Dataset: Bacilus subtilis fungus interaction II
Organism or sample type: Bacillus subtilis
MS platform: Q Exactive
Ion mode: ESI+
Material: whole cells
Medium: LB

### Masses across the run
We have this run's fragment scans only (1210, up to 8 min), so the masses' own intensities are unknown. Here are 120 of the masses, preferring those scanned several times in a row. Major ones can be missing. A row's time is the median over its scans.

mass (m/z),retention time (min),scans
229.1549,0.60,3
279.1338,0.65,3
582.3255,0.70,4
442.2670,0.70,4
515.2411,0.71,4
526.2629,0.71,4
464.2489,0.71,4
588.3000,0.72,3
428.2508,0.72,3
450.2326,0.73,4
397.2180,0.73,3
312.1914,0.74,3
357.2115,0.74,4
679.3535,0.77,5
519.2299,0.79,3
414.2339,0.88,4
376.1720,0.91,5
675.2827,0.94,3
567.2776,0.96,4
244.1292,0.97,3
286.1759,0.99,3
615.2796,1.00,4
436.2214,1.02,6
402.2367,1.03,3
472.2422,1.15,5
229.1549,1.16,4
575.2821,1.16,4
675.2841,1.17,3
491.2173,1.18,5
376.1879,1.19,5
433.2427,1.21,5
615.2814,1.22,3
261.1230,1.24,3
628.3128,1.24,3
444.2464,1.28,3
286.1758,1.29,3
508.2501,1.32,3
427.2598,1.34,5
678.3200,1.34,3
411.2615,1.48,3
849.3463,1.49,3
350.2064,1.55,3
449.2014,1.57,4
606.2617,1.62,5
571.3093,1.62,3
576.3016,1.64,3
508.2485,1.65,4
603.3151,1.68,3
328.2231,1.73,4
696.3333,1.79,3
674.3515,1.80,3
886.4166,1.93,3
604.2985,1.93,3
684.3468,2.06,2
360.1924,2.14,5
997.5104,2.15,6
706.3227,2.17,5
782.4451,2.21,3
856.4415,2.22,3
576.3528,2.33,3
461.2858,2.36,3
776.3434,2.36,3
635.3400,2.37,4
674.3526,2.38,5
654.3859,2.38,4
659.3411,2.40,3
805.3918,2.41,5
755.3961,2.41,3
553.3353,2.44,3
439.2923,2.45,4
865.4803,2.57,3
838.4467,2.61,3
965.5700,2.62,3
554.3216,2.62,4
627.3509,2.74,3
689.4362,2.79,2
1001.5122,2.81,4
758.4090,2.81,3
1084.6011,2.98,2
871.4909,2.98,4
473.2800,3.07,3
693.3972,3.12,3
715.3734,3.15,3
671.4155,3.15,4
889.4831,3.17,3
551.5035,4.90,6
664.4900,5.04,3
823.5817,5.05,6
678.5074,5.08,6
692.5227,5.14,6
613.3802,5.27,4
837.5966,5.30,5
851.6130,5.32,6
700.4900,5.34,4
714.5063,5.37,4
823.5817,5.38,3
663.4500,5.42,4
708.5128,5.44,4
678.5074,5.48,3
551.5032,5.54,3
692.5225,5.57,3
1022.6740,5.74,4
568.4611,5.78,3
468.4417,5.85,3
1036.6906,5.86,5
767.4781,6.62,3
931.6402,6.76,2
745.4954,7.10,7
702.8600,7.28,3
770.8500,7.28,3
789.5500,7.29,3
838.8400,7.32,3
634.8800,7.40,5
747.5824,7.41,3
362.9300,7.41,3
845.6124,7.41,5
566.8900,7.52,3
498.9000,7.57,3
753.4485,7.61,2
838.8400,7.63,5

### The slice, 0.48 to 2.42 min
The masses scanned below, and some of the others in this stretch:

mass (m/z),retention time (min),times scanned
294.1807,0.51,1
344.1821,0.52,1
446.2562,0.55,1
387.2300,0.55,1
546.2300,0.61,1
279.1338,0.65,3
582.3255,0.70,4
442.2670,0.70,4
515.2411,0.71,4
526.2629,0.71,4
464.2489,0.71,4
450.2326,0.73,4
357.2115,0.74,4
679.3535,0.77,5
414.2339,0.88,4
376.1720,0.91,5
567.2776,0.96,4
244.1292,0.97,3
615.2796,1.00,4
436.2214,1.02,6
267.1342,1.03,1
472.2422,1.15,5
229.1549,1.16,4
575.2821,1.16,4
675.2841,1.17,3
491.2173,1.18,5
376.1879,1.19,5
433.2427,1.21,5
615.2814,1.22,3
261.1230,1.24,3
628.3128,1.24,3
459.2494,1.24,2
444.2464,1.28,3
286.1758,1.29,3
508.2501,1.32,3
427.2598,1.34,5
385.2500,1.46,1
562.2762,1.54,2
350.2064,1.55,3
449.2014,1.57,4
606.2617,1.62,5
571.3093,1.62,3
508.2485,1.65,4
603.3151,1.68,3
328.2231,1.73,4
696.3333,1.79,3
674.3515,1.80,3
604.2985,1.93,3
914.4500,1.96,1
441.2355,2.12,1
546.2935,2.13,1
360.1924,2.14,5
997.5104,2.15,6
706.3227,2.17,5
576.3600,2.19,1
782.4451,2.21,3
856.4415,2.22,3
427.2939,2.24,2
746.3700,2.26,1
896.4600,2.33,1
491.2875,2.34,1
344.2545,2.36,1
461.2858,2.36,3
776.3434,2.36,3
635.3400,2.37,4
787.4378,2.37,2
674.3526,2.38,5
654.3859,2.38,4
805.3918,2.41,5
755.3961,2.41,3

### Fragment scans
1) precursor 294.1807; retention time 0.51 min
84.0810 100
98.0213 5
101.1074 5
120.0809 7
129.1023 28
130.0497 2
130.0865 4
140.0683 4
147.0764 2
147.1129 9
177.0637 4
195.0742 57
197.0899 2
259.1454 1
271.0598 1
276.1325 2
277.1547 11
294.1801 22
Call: Tentatively Lysylphenylalanine, NCCCCC(N)C(=O)NC(Cc1ccccc1)C(=O)O or a related isomer (C15H23N3O3, [M+H]+). (p = 0.55). Likely class: Carboxylic acids and derivatives.
Peaks:
  294.1801 = C15H24N3O3+ (precursor)
  277.1547 = C15H21N2O3+
  147.1129 = C6H15N2O2+
  130.0865 = C6H12NO2+
  129.1023 = C6H13N2O+
  120.0809 = C8H10N+
  101.1074 = C5H13N2+
  84.0810 = C5H10N+

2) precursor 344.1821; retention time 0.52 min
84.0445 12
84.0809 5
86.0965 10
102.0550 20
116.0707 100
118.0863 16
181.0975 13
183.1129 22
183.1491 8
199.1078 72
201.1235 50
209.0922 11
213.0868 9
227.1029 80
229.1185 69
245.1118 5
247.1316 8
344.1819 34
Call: Tentatively Pro-Glu-Val, CC(C)C(NC(=O)C(CCC(=O)O)NC(=O)C1CCCN1)C(=O)O or a related isomer (C15H25N3O6, [M+H]+). (p = 0.52). Likely class: Carboxylic acids and derivatives.
Peaks:
  344.1819 = C15H26N3O6+ (precursor)
  229.1185 = C10H17N2O4+
  227.1029 = C10H15N2O4+
  213.0868 = C9H13N2O4+
  209.0922 = C10H13N2O3+
  201.1235 = C9H17N2O3+
  199.1078 = C9H15N2O3+
  183.1491 = C10H19N2O+
  183.1129 = C9H15N2O2+
  181.0975 = C9H13N2O2+
  118.0863 = C5H12NO2+
  116.0707 = C5H10NO2+
  102.0550 = C4H8NO2+
  86.0965 = C5H12N+
  84.0809 = C5H10N+
  84.0445 = C4H6NO+
Candidates for C15H25N3O6 [M+H]+, with the chance of each:
  43% Pro-Glu-Val, CC(C)C(NC(=O)C(CCC(=O)O)NC(=O)C1CCCN1)C(=O)O
  57% none of these

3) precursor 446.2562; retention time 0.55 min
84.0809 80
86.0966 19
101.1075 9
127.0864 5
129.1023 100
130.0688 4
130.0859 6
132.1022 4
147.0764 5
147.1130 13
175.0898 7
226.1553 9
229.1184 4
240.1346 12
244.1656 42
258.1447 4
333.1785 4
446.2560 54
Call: By mass alone: 147.1130 C6H15N2O2+, 147.0764 C5H11N2O3+, 129.1023 C6H13N2O+, 101.1075 C5H13N2+, 86.0966 C5H12N+, 84.0809 C5H10N+. No formula scored well. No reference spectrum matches.

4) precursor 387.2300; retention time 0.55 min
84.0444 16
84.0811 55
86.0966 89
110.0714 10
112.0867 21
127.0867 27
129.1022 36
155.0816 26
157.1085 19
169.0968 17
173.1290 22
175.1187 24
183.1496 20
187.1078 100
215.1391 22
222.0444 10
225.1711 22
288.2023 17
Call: By mass alone: 157.1085 C6H13N4O+, 155.0816 C7H11N2O2+, 127.0867 C6H11N2O+, 112.0867 C5H10N3+, 110.0714 C5H8N3+, 86.0966 C5H12N+, 84.0811 C5H10N+, 84.0444 C4H6NO+. No formula scored well. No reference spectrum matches.

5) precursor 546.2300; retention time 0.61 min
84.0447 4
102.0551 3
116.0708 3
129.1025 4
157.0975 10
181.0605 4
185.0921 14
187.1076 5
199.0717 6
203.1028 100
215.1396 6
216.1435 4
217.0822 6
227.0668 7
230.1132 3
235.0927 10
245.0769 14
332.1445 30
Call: By mass alone: 157.0975 C7H13N2O2+. Formula candidates: C23H36N3O12+, score 0.43. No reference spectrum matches.

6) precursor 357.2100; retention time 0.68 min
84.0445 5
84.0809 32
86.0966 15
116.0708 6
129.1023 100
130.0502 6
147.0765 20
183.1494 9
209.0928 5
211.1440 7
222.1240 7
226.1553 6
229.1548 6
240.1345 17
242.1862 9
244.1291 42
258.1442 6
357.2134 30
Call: By mass alone: 147.0765 C5H11N2O3+, 130.0502 C5H8NO3+, 129.1023 C6H13N2O+, 116.0708 C5H10NO2+, 86.0966 C5H12N+, 84.0809 C5H10N+. No formula scored well. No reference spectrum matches.

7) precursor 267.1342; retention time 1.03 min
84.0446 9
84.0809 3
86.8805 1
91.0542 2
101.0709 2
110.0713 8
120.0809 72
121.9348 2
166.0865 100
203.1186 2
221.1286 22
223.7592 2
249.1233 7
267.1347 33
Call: [M+H]+ of C13H18N2O4; probably H-Thr-Phe-OH, CC(O)C(N)C(=O)NC(Cc1ccccc1)C(=O)O or a near isomer. (p = 0.86).
Peaks:
  267.1347 = C13H19N2O4+ (precursor)
  249.1233 = C13H17N2O3+
  221.1286 = C12H17N2O2+
  166.0865 = C9H12NO2+
  120.0809 = C8H10N+
  84.0446 = C4H6NO+

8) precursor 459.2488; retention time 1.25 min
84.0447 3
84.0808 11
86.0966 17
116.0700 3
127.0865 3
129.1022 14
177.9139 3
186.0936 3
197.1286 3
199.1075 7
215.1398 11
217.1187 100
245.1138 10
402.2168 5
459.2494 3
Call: Formula candidates: C25H35N2O6+, score 0.59. The first would be C25H34N2O6 as [M+H]+. Assuming C25H35N2O6+: assigned ions: 245.1138 C10H17N2O5+, 217.1187 C9H17N2O4+, 215.1398 C10H19N2O3+, 199.1075 C9H15N2O3+, 129.1022 C6H13N2O+, 86.0966 C5H12N+, 84.0808 C5H10N+. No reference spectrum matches.

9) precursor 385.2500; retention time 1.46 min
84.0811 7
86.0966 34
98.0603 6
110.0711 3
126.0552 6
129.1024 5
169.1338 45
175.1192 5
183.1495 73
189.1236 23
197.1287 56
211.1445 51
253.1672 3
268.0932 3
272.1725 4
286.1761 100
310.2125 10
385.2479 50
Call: By mass alone: 169.1338 C9H17N2O+, 126.0552 C6H8NO2+, 98.0603 C5H8NO+, 86.0966 C5H12N+, 84.0811 C5H10N+. No formula scored well. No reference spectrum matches.

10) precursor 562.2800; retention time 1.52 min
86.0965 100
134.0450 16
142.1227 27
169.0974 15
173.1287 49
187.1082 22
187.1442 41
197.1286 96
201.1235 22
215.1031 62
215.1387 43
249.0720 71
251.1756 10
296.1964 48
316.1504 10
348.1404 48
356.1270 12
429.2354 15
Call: By mass alone: 173.1287 C8H17N2O2+, 169.0974 C8H13N2O2+, 142.1227 C8H16NO+, 86.0965 C5H12N+. No formula scored well. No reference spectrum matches.

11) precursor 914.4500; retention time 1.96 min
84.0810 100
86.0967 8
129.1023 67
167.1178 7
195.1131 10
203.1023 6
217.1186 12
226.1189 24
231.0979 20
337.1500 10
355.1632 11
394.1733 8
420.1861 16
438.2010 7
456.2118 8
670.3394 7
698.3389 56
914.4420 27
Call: By mass alone: 129.1023 C6H13N2O+, 86.0967 C5H12N+, 84.0810 C5H10N+. No formula scored well. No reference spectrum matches.

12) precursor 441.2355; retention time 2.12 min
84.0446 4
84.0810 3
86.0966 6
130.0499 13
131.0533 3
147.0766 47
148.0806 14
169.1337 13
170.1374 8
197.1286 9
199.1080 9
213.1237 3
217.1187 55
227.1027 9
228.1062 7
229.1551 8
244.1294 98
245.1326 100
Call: By mass alone: 169.1337 C9H17N2O+, 147.0766 C5H11N2O3+, 130.0499 C5H8NO3+, 86.0966 C5H12N+. Formula candidates: C20H33N4O7+, score 0.20. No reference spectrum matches.

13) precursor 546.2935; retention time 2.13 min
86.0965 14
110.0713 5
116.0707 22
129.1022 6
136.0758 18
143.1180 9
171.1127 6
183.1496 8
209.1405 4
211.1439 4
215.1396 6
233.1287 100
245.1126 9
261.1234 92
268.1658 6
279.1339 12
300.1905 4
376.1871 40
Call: Tentatively CC(N)C(=O)NC(C(=O)N1CCCC1C(=O)NC(Cc1ccc(O)cc1)C(=O)N1CCCC1C(=O)O)C(C)C or a related isomer (C27H39N5O7, [M+H]+). (p = 0.61).
Peaks:
  376.1871 = C19H26N3O5+
  279.1339 = C14H19N2O4+
  268.1658 = C13H22N3O3+
  261.1234 = C14H17N2O3+
  245.1126 = C10H17N2O5+
  233.1287 = C13H17N2O2+
  215.1396 = C10H19N2O3+
  211.1439 = C11H19N2O2+
  209.1405 = C10H17N4O+
  183.1496 = C10H19N2O+
  171.1127 = C8H15N2O2+
  143.1180 = C7H15N2O+
  136.0758 = C8H10NO+
  129.1022 = C6H13N2O+
  116.0707 = C5H10NO2+
  110.0713 = C5H8N3+
  86.0965 = C5H12N+

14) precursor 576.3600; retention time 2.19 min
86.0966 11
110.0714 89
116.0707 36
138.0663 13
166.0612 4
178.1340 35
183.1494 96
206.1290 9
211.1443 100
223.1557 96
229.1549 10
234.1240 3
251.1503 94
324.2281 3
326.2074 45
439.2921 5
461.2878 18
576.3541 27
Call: By mass alone: 138.0663 C6H8N3O+, 116.0707 C5H10NO2+, 110.0714 C5H8N3+, 86.0966 C5H12N+. No formula scored well. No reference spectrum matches.

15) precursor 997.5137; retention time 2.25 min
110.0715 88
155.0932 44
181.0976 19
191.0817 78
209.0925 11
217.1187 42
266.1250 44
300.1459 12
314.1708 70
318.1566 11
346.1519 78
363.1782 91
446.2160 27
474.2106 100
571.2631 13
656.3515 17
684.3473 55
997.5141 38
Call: Ion formula probably C46H69N12O13+. (p = 0.57).
Peaks:
  997.5141 = C46H69N12O13+ (precursor)
  314.1708 = C14H24N3O5+
  217.1187 = C9H17N2O4+
  209.0925 = C10H13N2O3+
  191.0817 = C10H11N2O2+
  181.0976 = C9H13N2O2+
  155.0932 = C6H11N4O+
  110.0715 = C5H8N3+

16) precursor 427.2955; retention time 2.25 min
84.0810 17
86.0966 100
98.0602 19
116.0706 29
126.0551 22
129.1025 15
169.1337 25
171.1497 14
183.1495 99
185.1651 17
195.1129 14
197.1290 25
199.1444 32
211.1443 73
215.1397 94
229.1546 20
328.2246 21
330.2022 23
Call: Formula candidates: C26H39N2O3+, score 0.58. The first would be C26H38N2O3 as [M+H]+. Assuming C26H39N2O3+: assigned ions: 229.1546 C11H21N2O3+, 215.1397 C10H19N2O3+, 211.1443 C11H19N2O2+, 199.1444 C10H19N2O2+, 197.1290 C10H17N2O2+, 195.1129 C10H15N2O2+, 185.1651 C10H21N2O+, 183.1495 C10H19N2O+, 171.1497 C9H19N2O+, 169.1337 C9H17N2O+, 129.1025 C6H13N2O+, 126.0551 C6H8NO2+, 116.0706 C5H10NO2+, 98.0602 C5H8NO+, 86.0966 C5H12N+, 84.0810 C5H10N+. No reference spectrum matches.

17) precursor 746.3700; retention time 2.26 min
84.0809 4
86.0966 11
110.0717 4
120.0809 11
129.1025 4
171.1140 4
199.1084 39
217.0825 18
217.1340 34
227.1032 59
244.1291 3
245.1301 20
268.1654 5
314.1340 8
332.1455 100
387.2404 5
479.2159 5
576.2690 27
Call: By mass alone: 120.0809 C8H10N+, 86.0966 C5H12N+. No formula scored well. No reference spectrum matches.

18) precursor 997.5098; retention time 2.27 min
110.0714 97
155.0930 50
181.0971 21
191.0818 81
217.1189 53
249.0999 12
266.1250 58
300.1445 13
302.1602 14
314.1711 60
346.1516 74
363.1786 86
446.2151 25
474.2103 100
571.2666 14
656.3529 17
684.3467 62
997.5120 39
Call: Ion formula probably C46H69N12O13+. (p = 0.57).
Peaks:
  997.5120 = C46H69N12O13+ (precursor)
  314.1711 = C14H24N3O5+
  249.0999 = C13H15NO4+•
  191.0818 = C10H11N2O2+
  181.0971 = C9H13N2O2+
  155.0930 = C6H11N4O+
  110.0714 = C5H8N3+

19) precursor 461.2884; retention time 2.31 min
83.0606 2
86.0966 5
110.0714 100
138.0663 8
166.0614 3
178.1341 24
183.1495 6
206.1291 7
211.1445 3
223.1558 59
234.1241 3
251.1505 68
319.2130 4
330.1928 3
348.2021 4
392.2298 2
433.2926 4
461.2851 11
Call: By mass alone: 138.0663 C6H8N3O+, 110.0714 C5H8N3+, 86.0966 C5H12N+. No formula scored well. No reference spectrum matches.

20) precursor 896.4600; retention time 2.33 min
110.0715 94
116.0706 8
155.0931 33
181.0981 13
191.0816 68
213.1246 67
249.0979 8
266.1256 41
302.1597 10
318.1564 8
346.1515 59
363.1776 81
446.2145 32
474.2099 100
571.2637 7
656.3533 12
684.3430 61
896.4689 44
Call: By mass alone: 116.0706 C5H10NO2+, 110.0715 C5H8N3+. No formula scored well. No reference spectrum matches.

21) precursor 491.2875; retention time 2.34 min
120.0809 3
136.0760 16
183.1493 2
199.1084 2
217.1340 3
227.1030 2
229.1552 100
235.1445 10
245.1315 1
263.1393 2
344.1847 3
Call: Ion formula C25H39N4O6+; adduct and structure open. (p = 0.94). Likely class: Carboxylic acids and derivatives. This scan alone may not settle the call.
Peaks:
  235.1445 = C13H19N2O2+
  229.1552 = C11H21N2O3+
  136.0760 = C8H10NO+

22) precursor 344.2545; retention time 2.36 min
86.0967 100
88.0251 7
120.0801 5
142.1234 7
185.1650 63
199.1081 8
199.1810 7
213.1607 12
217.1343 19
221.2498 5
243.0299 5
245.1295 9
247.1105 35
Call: Tentatively Val-Leu-Ile, CCC(C)C(NC(=O)C(CC(C)C)NC(=O)C(N)C(C)C)C(=O)O or a related isomer (C17H33N3O4, [M+H]+). (p = 0.50). Likely class: Polypeptides.
Peaks:
  213.1607 = C11H21N2O2+
  199.1810 = C11H23N2O+
  199.1081 = C9H15N2O3+
  185.1650 = C10H21N2O+
  142.1234 = C8H16NO+
  120.0801 = C8H10N+
  86.0967 = C5H12N+

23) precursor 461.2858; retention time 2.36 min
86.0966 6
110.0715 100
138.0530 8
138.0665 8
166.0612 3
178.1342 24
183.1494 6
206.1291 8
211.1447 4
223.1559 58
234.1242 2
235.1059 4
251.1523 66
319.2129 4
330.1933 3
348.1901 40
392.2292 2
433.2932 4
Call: By mass alone: 110.0715 C5H8N3+, 86.0966 C5H12N+. No formula scored well. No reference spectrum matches.

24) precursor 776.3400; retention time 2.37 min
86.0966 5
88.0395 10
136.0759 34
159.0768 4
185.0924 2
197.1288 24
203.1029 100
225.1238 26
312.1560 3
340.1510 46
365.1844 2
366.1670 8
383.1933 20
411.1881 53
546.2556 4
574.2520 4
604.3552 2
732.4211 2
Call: By mass alone: 136.0759 C8H10NO+, 88.0395 C3H6NO2+. No formula scored well. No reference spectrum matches.

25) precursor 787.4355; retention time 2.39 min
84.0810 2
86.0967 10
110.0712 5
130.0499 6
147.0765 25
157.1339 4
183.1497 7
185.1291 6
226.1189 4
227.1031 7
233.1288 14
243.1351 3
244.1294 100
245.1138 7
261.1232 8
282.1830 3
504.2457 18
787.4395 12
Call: C38H59N8O10+; most likely C38H58N8O10 as [M+H]+. No structure assigned. (p = 0.72).
Peaks:
  787.4395 = C38H59N8O10+ (precursor)
  504.2457 = C24H34N5O7+
  261.1232 = C14H17N2O3+
  244.1294 = C10H18N3O4+
  233.1288 = C13H17N2O2+
  226.1189 = C10H16N3O3+
  185.1291 = C9H17N2O2+
  183.1497 = C10H19N2O+
  157.1339 = C8H17N2O+
  147.0765 = C5H11N2O3+
  130.0499 = C5H8NO3+
  110.0712 = C5H8N3+
  86.0967 = C5H12N+

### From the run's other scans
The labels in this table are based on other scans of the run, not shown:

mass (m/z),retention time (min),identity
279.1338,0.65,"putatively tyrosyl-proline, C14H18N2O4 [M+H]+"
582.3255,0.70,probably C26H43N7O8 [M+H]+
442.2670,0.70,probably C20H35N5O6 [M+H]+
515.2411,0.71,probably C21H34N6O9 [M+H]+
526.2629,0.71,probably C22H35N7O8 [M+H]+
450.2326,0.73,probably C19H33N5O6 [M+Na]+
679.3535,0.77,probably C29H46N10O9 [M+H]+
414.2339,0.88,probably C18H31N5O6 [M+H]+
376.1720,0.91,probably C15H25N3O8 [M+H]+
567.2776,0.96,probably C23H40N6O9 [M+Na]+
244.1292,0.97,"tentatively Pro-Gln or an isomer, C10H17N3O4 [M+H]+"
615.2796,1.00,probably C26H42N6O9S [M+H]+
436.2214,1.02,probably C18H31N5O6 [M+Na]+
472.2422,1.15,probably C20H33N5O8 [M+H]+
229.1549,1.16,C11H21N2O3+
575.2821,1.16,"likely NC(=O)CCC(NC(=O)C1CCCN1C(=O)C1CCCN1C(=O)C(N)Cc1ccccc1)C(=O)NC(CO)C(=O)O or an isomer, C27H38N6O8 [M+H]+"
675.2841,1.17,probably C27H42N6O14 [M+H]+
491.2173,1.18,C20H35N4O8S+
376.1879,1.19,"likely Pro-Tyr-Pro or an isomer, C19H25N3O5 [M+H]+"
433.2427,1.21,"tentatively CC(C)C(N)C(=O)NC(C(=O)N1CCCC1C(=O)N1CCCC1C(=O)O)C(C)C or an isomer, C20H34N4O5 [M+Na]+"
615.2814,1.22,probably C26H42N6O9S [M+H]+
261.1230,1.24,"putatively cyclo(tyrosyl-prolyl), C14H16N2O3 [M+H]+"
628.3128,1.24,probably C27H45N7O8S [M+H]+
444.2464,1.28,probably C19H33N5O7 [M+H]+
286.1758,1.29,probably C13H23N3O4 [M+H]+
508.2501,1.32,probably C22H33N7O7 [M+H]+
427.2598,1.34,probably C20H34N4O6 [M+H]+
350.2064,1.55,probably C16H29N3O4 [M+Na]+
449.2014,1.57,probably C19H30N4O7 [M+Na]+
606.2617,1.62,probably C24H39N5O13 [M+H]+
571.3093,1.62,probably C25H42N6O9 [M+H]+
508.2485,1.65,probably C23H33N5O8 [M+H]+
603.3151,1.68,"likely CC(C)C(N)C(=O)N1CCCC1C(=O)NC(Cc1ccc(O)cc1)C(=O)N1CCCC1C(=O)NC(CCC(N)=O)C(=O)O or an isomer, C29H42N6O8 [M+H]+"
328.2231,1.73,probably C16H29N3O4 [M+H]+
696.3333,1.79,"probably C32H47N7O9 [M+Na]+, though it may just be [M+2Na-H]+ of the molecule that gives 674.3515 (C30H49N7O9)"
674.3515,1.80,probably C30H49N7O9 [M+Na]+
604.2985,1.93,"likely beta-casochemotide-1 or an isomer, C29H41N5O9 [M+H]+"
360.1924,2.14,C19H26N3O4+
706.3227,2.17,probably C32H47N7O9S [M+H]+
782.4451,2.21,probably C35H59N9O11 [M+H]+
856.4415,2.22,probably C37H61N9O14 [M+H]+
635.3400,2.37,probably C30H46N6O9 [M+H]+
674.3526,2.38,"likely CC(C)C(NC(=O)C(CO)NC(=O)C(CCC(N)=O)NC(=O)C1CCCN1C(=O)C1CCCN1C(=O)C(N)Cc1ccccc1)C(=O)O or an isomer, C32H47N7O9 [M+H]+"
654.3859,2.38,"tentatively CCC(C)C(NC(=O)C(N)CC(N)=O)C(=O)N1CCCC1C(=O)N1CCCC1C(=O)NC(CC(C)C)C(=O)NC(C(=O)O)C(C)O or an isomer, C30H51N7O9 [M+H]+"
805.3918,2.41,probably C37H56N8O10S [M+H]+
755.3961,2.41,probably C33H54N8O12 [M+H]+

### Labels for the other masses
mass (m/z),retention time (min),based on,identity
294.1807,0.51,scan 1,"tentatively Lysylphenylalanine or an isomer, C15H23N3O3 [M+H]+"
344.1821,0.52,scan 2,"tentatively Pro-Glu-Val or an isomer, C15H25N3O6 [M+H]+"
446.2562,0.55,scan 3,unassigned
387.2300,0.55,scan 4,unassigned
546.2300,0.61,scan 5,unassigned
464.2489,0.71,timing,probably [M+Na]+ of the molecule that gives 442.2670 (C20H35N5O6)
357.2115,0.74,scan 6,unassigned
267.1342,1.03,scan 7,"likely H-Thr-Phe-OH or an isomer, C13H18N2O4 [M+H]+"
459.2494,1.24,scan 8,unassigned
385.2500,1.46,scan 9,unassigned
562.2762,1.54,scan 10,unassigned
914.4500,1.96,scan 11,unassigned
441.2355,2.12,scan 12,unassigned
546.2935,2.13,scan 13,"tentatively CC(N)C(=O)NC(C(=O)N1CCCC1C(=O)NC(Cc1ccc(O)cc1)C(=O)N1CCCC1C(=O)O)C(C)C or an isomer, C27H39N5O7 [M+H]+"
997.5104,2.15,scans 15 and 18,tentatively C46H69N12O13+
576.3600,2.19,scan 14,unassigned
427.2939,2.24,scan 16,unassigned
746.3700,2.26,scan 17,unassigned
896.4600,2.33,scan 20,unassigned
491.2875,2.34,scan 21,probably C25H39N4O6+
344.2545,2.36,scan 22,"tentatively Val-Leu-Ile or an isomer, C17H33N3O4 [M+H]+"
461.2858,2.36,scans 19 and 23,unassigned
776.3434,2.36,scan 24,unassigned
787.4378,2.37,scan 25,probably C38H58N8O10 [M+H]+

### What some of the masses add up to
- At 0.70 min, 2 masses probably come from one molecule, C20H35N5O6: 442.2670 [M+H]+ and 464.2489 [M+Na]+.